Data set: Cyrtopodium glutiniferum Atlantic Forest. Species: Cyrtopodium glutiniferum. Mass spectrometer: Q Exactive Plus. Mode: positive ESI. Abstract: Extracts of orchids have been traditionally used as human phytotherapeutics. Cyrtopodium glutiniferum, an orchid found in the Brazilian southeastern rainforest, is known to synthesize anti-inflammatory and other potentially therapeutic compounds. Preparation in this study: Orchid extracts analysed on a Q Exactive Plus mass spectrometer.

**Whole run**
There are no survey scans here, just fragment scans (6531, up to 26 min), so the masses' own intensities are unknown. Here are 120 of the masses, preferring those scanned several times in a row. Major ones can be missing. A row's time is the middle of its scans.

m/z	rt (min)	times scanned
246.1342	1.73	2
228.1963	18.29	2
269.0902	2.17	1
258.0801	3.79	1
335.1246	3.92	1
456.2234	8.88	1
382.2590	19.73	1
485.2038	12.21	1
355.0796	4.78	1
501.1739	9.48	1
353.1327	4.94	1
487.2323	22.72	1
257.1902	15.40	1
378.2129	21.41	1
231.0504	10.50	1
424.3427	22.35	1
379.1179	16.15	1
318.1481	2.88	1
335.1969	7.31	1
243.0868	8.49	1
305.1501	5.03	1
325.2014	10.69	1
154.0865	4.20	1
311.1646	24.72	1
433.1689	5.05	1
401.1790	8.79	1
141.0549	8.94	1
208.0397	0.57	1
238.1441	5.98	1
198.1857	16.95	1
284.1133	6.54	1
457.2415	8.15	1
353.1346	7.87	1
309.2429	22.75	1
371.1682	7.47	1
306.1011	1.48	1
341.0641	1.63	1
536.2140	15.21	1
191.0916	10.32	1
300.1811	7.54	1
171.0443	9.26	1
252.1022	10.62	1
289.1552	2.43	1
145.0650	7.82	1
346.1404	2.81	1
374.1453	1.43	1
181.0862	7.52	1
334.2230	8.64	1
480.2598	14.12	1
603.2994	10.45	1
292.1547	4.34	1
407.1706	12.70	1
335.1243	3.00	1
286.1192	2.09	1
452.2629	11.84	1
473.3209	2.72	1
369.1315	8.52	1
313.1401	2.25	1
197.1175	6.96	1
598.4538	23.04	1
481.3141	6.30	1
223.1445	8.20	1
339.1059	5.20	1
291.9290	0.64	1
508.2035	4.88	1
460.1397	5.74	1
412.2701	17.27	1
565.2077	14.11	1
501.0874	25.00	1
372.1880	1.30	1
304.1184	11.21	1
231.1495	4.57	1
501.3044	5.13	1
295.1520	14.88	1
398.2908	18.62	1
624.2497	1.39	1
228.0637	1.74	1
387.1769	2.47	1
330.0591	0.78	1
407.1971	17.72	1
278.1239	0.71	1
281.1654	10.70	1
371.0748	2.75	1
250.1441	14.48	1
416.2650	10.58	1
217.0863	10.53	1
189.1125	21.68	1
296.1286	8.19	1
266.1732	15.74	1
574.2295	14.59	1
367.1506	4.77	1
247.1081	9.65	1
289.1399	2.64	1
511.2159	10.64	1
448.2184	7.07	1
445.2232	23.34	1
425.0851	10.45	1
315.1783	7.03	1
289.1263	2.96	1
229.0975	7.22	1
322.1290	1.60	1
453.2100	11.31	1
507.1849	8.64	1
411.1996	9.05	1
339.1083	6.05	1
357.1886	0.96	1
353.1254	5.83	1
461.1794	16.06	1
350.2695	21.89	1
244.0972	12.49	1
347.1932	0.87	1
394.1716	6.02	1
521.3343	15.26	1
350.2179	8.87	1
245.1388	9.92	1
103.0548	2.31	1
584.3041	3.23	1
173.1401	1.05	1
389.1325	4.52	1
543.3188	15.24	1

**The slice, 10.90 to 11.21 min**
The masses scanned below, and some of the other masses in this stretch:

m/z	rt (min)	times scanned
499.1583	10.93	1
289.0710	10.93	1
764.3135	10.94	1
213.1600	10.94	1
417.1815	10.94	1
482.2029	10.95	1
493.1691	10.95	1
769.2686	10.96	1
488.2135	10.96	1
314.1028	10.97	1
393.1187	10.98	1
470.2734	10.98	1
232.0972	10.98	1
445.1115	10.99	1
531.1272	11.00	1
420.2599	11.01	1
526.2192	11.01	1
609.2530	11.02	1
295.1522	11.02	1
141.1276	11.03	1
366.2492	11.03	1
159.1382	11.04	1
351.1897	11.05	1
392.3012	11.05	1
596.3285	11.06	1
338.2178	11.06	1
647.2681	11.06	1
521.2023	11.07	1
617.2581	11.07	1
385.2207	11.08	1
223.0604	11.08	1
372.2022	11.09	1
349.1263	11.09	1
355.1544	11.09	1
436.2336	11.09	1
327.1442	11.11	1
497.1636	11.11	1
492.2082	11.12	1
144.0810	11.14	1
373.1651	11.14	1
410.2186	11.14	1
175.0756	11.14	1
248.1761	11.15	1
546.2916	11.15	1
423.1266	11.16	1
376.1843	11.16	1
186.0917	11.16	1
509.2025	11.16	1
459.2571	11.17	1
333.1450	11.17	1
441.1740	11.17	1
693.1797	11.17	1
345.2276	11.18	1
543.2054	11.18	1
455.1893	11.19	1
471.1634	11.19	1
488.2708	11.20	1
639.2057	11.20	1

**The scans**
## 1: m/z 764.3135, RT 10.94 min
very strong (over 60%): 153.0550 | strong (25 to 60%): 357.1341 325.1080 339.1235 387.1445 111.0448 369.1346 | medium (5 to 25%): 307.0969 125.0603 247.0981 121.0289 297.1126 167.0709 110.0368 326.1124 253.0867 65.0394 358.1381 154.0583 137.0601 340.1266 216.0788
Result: Likely formula C37H46O16 ([M+NH4]+, ion C37H50NO16+). Confidence 0.95.
Peak assignments: 65.0394: C5H5+; 110.0368: C6H6O2+•; 111.0448: C6H7O2+; 121.0289: C7H5O2+; 125.0603: C7H9O2+; 137.0601: C8H9O2+; 153.0550: C8H9O3+; 167.0709: C9H11O3+; 247.0981: C14H15O4+; 253.0867: C16H13O3+; 325.1080: C19H17O5+; 339.1235: C20H19O5+; 357.1341: C20H21O6+; 369.1346: C21H21O6+

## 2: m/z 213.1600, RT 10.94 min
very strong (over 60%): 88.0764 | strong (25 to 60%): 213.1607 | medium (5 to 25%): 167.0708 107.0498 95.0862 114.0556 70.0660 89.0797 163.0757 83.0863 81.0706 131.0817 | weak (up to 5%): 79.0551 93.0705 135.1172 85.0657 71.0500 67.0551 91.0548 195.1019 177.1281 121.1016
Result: Likely formula C11H20N2O2 ([M+H]+, ion C11H21N2O2+). Confidence 0.98.
Ranked candidates for C11H20N2O2 [M+H]+: N-cyclohexylmorpholine-4-carboxamide, O=C(NC1CCCCC1)N1CCOCC1 (0.15); none of these (0.85)
Peak assignments: 67.0551: C5H7+; 70.0660: C4H8N+; 71.0500: C4H7O+; 79.0551: C6H7+; 81.0706: C6H9+; 83.0863: C6H11+; 85.0657: C5H9O+; 88.0764: C4H10NO+; 93.0705: C7H9+; 95.0862: C7H11+; 107.0498: C7H7O+; 114.0556: C5H8NO2+ loss of C6H13N; 131.0817: C5H11N2O2+ loss of C6H10; 135.1172: C10H15+ loss of CH6N2O2; 213.1607: precursor

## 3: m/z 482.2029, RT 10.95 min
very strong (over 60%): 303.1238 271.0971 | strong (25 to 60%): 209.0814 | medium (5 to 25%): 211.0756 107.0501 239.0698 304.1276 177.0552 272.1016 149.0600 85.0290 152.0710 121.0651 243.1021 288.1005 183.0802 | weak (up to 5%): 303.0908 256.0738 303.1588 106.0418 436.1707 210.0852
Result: Likely formula C23H28O10 ([M+NH4]+, ion C23H32NO10+). Confidence 0.95.
Peak assignments: 85.0290: C4H5O2+; 107.0501: C7H7O+; 121.0651: C8H9O+; 149.0600: C9H9O2+; 152.0710: C8H10NO2+; 177.0552: C10H9O3+; 209.0814: C11H13O4+; 211.0756: C14H11O2+; 243.1021: C15H15O3+; 271.0971: C16H15O4+; 303.1238: C17H19O5+

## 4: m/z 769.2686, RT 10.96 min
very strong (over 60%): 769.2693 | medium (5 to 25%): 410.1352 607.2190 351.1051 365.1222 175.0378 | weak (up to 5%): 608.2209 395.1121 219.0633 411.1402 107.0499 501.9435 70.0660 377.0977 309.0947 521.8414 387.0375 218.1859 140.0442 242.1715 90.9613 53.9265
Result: Appears at about the same time as scan 1, and the two masses fit one molecule, C37H46O16, as [M+NH4]+ there and [M+Na]+ here. So this ion is probably C37H46NaO16+.
Ranked candidates for C37H46O16 [M+Na]+: COc1cc(C2OCC3C(c4cc(OC)c(OC(CO)C(O)c5ccc(OC6OC(CO)C(O)C(O)C6O)c(OC)c5)c(OC)c4)OCC23)ccc1O (in silico) (0.14); COc1cc(C2OC(c3cc(OC)c(OC(CO)C(O)c4ccc(OC5OC(CO)C(O)C(O)C5O)c(OC)c4)c(OC)c3)C3COCC23)ccc1O (0.04); none of these (0.82)
Peak assignments: 107.0499: C7H7O+; 175.0378: C8H8NaO3+; 219.0633: C10H12NaO4+; 365.1222: C16H22NaO8+; 387.0375: C18H11O10+; 395.1121: C20H20NaO7+; 410.1352: C21H23NaO7+•; 607.2190: C31H36NaO11+; 769.2693: precursor

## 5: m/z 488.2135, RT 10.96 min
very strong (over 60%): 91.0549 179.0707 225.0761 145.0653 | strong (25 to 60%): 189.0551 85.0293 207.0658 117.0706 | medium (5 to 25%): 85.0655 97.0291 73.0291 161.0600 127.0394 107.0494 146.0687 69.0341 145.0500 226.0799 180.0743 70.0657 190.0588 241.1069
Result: Likely formula C22H30O11 ([M+NH4]+, ion C22H34NO11+). Confidence 0.98.
Peak assignments: 69.0341: C4H5O+; 73.0291: C3H5O2+; 85.0293: C4H5O2+; 85.0655: C5H9O+; 91.0549: C7H7+; 97.0291: C5H5O2+; 107.0494: C7H7O+; 117.0706: C9H9+; 127.0394: C6H7O3+; 145.0500: C6H9O4+; 145.0653: C10H9O+; 161.0600: C10H9O2+; 179.0707: C10H11O3+; 189.0551: C11H9O3+; 207.0658: C11H11O4+; 225.0761: C11H13O5+

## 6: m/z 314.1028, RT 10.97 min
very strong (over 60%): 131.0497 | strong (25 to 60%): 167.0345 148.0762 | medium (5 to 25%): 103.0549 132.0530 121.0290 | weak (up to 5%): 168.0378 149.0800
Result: Likely formula C17H15NO5 ([M+H]+, ion C17H16NO5+). Confidence 0.75.
Peak assignments: 103.0549: C8H7+; 121.0290: C7H5O2+; 131.0497: C9H7O+; 148.0762: C9H10NO+; 167.0345: C8H7O4+

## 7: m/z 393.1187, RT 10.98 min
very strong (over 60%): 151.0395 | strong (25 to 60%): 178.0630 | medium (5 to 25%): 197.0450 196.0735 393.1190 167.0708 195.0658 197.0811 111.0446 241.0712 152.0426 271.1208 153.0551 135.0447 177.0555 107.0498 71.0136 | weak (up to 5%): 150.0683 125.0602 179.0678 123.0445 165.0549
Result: Likely formula C19H20O9 ([M+H]+, ion C19H21O9+). Confidence 0.76.
Ranked candidates for C19H20O9 [M+H]+: COc1cc(C(=O)C(CO)Oc2c(OC)cc(C(=O)O)cc2OC)ccc1O (in silico) (0.18); none of these (0.82)
Peak assignments: 71.0136: C3H3O2+; 107.0498: C7H7O+; 111.0446: C6H7O2+; 123.0445: C7H7O2+; 125.0602: C7H9O2+; 135.0447: C8H7O2+; 151.0395: C8H7O3+; 153.0551: C8H9O3+; 165.0549: C9H9O3+; 167.0708: C9H11O3+; 177.0555: C10H9O3+; 178.0630: C10H10O3+•; 195.0658: C10H11O4+; 196.0735: C10H12O4+•; 197.0450: C9H9O5+; 197.0811: C10H13O4+; 241.0712: C11H13O6+; 393.1190: precursor

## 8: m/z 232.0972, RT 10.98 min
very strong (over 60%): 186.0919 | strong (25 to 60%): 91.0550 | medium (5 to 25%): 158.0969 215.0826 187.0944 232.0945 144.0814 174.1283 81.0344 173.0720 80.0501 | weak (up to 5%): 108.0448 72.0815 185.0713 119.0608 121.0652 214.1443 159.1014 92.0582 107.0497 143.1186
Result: Likely formula C13H13NO3 ([M+H]+, ion C13H14NO3+). Confidence 0.84.
Peak assignments: 80.0501: C5H6N+; 81.0344: C5H5O+; 91.0550: C7H7+; 108.0448: C6H6NO+; 144.0814: C10H10N+ loss of C3H4O3; 158.0969: C11H12N+ loss of C2H2O3; 186.0919: C12H12NO+ loss of CH2O2

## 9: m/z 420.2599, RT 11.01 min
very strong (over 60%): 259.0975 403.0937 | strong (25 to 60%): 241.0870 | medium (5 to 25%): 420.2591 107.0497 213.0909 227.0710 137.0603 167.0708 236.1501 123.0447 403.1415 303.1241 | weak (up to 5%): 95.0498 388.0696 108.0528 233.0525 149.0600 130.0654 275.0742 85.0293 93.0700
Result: Low-mass fragments fit 123.0447 C7H7O2+, 107.0497 C7H7O+.

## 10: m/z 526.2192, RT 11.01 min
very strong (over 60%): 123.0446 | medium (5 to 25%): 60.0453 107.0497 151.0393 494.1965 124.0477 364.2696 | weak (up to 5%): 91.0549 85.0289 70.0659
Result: Low-mass fragments fit 151.0393 C8H7O3+, 123.0446 C7H7O2+, 107.0497 C7H7O+.

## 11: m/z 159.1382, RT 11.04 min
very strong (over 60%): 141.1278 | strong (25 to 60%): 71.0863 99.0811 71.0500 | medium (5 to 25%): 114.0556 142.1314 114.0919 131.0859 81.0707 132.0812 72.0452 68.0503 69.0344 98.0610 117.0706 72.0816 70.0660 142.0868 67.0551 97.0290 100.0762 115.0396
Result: Likely formula C9H18O2 ([M+H]+, ion C9H19O2+). Confidence 0.98.
Ranked candidates for C9H18O2 [M+H]+: 1-hydroxynonan-4-one, CCCCCC(=O)CCCO (0.19); none of these (0.81)
Peak assignments: 67.0551: C5H7+; 69.0344: C4H5O+; 71.0500: C4H7O+ loss of C5H12O; 71.0863: C5H11+ loss of C4H8O2; 81.0707: C6H9+; 99.0811: C6H11O+ loss of C3H8O; 141.1278: C9H17O+ loss of H2O

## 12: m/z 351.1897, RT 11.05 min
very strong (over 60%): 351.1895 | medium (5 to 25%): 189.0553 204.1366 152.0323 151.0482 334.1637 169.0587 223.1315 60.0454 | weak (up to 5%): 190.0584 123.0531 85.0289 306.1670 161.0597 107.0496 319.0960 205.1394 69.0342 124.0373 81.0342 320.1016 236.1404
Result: Likely formula C16H28N2O5 ([M+Na]+, ion C16H28N2NaO5+). Confidence 0.96.
Peak assignments: 60.0454: C2H6NO+; 69.0342: C4H5O+; 81.0342: C5H5O+; 85.0289: C4H5O2+; 107.0496: C7H7O+; 123.0531: C4H8N2NaO+; 124.0373: C4H7NNaO2+; 151.0482: C5H8N2NaO2+; 152.0323: C5H7NNaO3+; 161.0597: C10H9O2+; 169.0587: C5H10N2NaO3+; 189.0553: C11H9O3+; 204.1366: C11H19NNaO+; 223.1315: C11H20NaO3+; 334.1637: C16H25NNaO5+ loss of NH3; 351.1895: precursor

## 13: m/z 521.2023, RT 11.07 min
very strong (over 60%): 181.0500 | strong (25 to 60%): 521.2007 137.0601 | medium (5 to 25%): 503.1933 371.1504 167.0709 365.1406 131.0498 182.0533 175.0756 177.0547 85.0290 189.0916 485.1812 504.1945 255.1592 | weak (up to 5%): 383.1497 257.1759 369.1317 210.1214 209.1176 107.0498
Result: Likely formula C26H32O11 ([M+H]+, ion C26H33O11+). Confidence 0.96.
Peak assignments: 85.0290: C4H5O2+; 107.0498: C7H7O+; 131.0498: C9H7O+; 137.0601: C8H9O2+; 167.0709: C9H11O3+; 175.0756: C11H11O2+; 177.0547: C10H9O3+; 181.0500: C9H9O4+; 189.0916: C12H13O2+; 209.1176: C12H17O3+; 257.1759: C14H25O4+; 371.1504: C21H23O6+; 383.1497: C22H23O6+; 503.1933: C26H31O10+ loss of H2O; 521.2007: precursor

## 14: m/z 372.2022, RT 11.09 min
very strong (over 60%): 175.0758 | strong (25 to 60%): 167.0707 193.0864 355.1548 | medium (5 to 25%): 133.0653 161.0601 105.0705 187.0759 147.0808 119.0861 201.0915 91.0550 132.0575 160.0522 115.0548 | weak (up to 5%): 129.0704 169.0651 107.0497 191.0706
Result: Likely formula C18H26O7 ([M+NH4]+, ion C18H30NO7+). Confidence 0.91.
Peak assignments: 91.0550: C7H7+; 105.0705: C8H9+; 115.0548: C9H7+; 119.0861: C9H11+; 129.0704: C10H9+; 133.0653: C9H9O+; 147.0808: C10H11O+; 161.0601: C10H9O2+; 167.0707: C9H11O3+; 175.0758: C11H11O2+; 187.0759: C12H11O2+; 193.0864: C11H13O3+; 201.0915: C13H13O2+

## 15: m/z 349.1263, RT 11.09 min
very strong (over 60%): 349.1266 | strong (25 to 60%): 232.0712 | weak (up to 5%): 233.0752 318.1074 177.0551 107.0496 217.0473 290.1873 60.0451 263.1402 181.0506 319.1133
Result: Likely formula C16H22O7 ([M+Na]+, ion C16H22NaO7+). Confidence 0.99.
Ranked candidates for C16H22O7 [M+Na]+: COc1cc(C=CCO)cc(OC)c1OC(CO)COC(C)=O (in silico) (0.07); COC(=O)C(C)(O)COc1c(OC)cc(C=CCO)cc1OC (in silico) (0.03); none of these (0.90)
Peak assignments: 107.0496: C7H7O+; 177.0551: C10H9O3+; 217.0473: C10H10NaO4+; 232.0712: C11H13NaO4+•; 349.1266: precursor

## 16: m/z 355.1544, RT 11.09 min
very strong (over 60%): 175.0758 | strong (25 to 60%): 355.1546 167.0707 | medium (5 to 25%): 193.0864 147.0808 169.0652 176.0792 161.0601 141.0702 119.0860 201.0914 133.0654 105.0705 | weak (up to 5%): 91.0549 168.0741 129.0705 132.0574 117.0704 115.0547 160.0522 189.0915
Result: Ion formula C21H23O5+; adduct and structure open. Confidence 0.99.
Peak assignments: 105.0705: C8H9+; 119.0860: C9H11+; 133.0654: C9H9O+; 141.0702: C11H9+; 147.0808: C10H11O+; 161.0601: C10H9O2+; 167.0707: C9H11O3+; 169.0652: C12H9O+; 175.0758: C11H11O2+; 193.0864: C11H13O3+; 201.0914: C13H13O2+; 355.1546: precursor

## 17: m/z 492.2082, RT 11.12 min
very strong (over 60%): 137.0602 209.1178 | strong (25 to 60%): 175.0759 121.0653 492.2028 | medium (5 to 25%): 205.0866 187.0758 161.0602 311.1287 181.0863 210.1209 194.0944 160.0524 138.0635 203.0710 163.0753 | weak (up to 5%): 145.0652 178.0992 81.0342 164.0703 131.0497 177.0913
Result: Best formula C21H30O12 as [M+NH4]+; not identified further.
Peak assignments: 81.0342: C5H5O+; 121.0653: C8H9O+; 131.0497: C9H7O+; 137.0602: C8H9O2+; 145.0652: C10H9O+; 161.0602: C10H9O2+; 163.0753: C10H11O2+; 175.0759: C11H11O2+; 181.0863: C10H13O3+; 187.0758: C12H11O2+; 203.0710: C12H11O3+; 205.0866: C12H13O3+; 209.1178: C12H17O3+; 311.1287: C19H19O4+

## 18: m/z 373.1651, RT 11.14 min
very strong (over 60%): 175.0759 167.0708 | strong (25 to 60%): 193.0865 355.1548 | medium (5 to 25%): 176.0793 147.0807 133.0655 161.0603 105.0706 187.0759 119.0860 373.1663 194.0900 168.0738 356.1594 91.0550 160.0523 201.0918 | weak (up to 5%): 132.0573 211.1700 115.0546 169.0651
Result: Ion formula C21H25O6+; adduct and structure open. Confidence 1.00.
Ranked candidates for C21H26O7 [M+H-H2O]+: COc1cc(CC(CO)c2cc(C=CCO)cc(OC)c2O)cc(OC)c1O (in silico) (0.10); none of these (0.90)
Peak assignments: 91.0550: C7H7+; 105.0706: C8H9+; 115.0546: C9H7+; 119.0860: C9H11+; 133.0655: C9H9O+; 147.0807: C10H11O+; 161.0603: C10H9O2+; 167.0708: C9H11O3+; 175.0759: C11H11O2+; 187.0759: C12H11O2+; 193.0865: C11H13O3+; 201.0918: C13H13O2+; 355.1548: C21H23O5+ loss of H2O; 373.1663: precursor

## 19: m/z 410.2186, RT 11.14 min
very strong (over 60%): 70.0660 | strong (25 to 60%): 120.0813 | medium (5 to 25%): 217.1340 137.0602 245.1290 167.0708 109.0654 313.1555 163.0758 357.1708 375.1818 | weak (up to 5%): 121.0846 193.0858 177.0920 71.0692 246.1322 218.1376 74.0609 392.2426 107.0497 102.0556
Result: Low-mass fragments fit 120.0813 C8H10N+, 109.0654 C7H9O+. Often a marker: 120.0813 (phenylalanine immonium); isomers are possible.

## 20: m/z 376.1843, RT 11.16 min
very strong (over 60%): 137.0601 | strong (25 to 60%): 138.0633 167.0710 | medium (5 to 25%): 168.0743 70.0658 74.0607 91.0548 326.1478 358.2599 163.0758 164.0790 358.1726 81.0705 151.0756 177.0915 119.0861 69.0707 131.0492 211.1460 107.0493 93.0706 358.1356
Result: Low-mass fragments fit 167.0710 C9H11O3+, 119.0861 C9H11+, 107.0493 C7H7O+, 93.0706 C7H9+, 91.0548 C7H7+, 81.0705 C6H9+, 74.0607 C3H8NO+, 70.0658 C4H8N+. Often a marker: 91.0548 (benzyl or tropylium), 70.0658 (proline immonium); isomers are possible.

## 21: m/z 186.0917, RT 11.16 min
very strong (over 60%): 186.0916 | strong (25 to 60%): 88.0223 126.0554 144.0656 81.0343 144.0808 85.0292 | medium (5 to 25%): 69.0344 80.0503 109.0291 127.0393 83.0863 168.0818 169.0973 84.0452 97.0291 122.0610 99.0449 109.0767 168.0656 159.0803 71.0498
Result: Best ion formula, uncertain: C12H12NO+.

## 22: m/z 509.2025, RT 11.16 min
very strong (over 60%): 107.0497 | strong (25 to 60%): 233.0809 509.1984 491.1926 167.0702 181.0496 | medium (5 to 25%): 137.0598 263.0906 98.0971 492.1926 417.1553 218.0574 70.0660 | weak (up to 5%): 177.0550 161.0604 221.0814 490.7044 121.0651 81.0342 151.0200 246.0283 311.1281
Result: Likely formula C25H32O11 ([M+H]+, ion C25H33O11+). Confidence 0.95.
Peak assignments: 107.0497: C7H7O+; 137.0598: C8H9O2+; 161.0604: C10H9O2+; 167.0702: C9H11O3+; 177.0550: C10H9O3+; 181.0496: C9H9O4+; 417.1553: C22H25O8+ loss of C3H8O3; 491.1926: C25H31O10+ loss of H2O; 509.1984: precursor

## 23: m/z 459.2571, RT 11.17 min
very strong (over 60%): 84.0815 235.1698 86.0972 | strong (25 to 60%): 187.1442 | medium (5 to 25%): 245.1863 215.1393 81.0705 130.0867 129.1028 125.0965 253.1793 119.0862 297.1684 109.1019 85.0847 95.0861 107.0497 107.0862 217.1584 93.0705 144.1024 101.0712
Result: Low-mass fragments fit 144.1024 C7H14NO2+, 130.0867 C6H12NO2+, 129.1028 C6H13N2O+, 125.0965 C8H13O+, 119.0862 C9H11+, 109.1019 C8H13+, 107.0862 C8H11+, 107.0497 C7H7O+, 101.0712 C4H9N2O+, 95.0861 C7H11+, 93.0705 C7H9+, 86.0972 C5H12N+, 84.0815 C5H10N+, 81.0705 C6H9+. Often a marker: 86.0972 (leucine or isoleucine immonium), 84.0815 (lysine or pipecolate immonium); isomers are possible. Tentative formulas, best first: C19H35N6O7+ 0.16.

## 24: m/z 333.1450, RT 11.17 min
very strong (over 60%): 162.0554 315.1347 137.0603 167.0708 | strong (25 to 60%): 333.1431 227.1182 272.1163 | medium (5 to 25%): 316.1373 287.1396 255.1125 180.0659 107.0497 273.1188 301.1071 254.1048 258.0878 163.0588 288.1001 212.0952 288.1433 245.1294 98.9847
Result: Ion formula C17H21N2O5+; adduct and structure open. Confidence 0.91.
Peak assignments: 107.0497: C7H7O+; 137.0603: C8H9O2+; 162.0554: C9H8NO2+; 167.0708: C9H11O3+; 180.0659: C9H10NO3+; 227.1182: C14H15N2O+; 245.1294: C14H17N2O2+ loss of C3H4O3; 272.1163: C15H16N2O3+•; 287.1396: C16H19N2O3+ loss of CH2O2; 315.1347: C17H19N2O4+ loss of H2O; 333.1431: precursor

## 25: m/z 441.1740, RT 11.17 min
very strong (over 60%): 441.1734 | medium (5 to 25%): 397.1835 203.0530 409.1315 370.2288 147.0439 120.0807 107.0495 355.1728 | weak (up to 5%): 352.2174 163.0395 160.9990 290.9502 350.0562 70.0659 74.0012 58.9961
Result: Low-mass fragments fit 107.0495 C7H7O+, 70.0659 C4H8N+. Often a marker: 70.0659 (proline immonium); isomers are possible.

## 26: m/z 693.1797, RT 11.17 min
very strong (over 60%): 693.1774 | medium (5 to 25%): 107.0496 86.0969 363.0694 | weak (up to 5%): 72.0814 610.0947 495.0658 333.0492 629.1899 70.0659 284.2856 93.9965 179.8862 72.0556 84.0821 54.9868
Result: Low-mass fragments fit 107.0496 C7H7O+, 86.0969 C5H12N+, 72.0814 C4H10N+, 72.0556 C2H6N3+, 70.0659 C4H8N+. Often a marker: 86.0969 (leucine or isoleucine immonium); isomers are possible.

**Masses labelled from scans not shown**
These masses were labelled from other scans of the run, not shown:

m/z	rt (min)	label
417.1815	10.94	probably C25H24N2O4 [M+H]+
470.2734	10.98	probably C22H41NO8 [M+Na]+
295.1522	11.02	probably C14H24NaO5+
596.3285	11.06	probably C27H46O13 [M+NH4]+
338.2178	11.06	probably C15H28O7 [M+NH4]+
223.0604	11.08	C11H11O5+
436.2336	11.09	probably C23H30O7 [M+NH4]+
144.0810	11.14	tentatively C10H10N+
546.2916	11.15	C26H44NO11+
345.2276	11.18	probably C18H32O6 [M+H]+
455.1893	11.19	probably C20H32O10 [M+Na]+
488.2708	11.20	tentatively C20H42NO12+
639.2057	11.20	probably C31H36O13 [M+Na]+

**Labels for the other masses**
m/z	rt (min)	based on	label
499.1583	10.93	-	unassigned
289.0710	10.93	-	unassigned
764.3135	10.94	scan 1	probably C37H46O16 [M+NH4]+
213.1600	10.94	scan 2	probably C11H20N2O2 [M+H]+
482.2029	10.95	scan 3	probably C23H28O10 [M+NH4]+
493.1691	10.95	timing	probably [M+Na]+ of the molecule that gives 488.2135 (C22H30O11)
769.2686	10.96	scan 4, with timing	probably [M+Na]+ of the molecule that gives 764.3135 (C37H46O16)
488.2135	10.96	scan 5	probably C22H30O11 [M+NH4]+
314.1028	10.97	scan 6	probably C17H15NO5 [M+H]+
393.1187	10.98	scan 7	probably C19H20O9 [M+H]+
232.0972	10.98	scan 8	probably C13H13NO3 [M+H]+
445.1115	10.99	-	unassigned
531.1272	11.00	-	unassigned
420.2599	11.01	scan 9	unassigned
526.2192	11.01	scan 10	unassigned
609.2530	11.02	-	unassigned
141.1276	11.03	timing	probably [M+H-H2O]+ of the molecule that gives 159.1382 (C9H18O2)
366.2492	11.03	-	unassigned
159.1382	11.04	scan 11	probably C9H18O2 [M+H]+
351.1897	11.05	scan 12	probably C16H28N2O5 [M+Na]+
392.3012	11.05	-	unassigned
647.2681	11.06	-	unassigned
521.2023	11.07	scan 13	probably C26H32O11 [M+H]+
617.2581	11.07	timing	probably [M+K]+ of the molecule that gives 596.3285 (C27H46O13)
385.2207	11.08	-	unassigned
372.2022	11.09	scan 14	probably C18H26O7 [M+NH4]+
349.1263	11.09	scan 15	probably C16H22O7 [M+Na]+
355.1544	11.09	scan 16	C21H23O5+
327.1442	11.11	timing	probably [M+H]+ of the molecule that gives 349.1263 (C16H22O7)
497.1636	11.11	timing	probably [M+Na]+ of the molecule that gives 492.2082 (C21H30O12)
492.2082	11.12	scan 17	probably C21H30O12 [M+NH4]+
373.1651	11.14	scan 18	C21H25O6+
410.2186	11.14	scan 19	unassigned
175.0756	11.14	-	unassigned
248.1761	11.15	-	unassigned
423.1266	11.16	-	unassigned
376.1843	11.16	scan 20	unassigned
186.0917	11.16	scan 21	tentatively C12H12NO+
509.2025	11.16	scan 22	probably C25H32O11 [M+H]+
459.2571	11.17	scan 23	unassigned
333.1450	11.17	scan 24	C17H21N2O5+
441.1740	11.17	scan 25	unassigned
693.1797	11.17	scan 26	unassigned
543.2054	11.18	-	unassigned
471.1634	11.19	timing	probably [M+K]+ of the molecule that gives 455.1893 (C20H32O10)

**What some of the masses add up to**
- At 10.94 min, 2 masses probably come from one molecule, C37H46O16: 764.3135 [M+NH4]+ and 769.2686 [M+Na]+.
- At 10.96 min, 2 masses probably come from one molecule, C22H30O11: 488.2135 [M+NH4]+ and 493.1691 [M+Na]+.
- At 11.04 min, 2 masses probably come from one molecule, C9H18O2: 159.1382 [M+H]+ and 141.1276 [M+H-H2O]+.
- At 11.06 min, 2 masses probably come from one molecule, C27H46O13: 596.3285 [M+NH4]+ and 617.2581 [M+K]+.
- At 11.09 min, 2 masses probably come from one molecule, C16H22O7: 349.1263 [M+Na]+ and 327.1442 [M+H]+.
- At 11.12 min, 2 masses probably come from one molecule, C21H30O12: 492.2082 [M+NH4]+ and 497.1636 [M+Na]+.
- At 11.19 min, 2 masses probably come from one molecule, C20H32O10: 455.1893 [M+Na]+ and 471.1634 [M+K]+.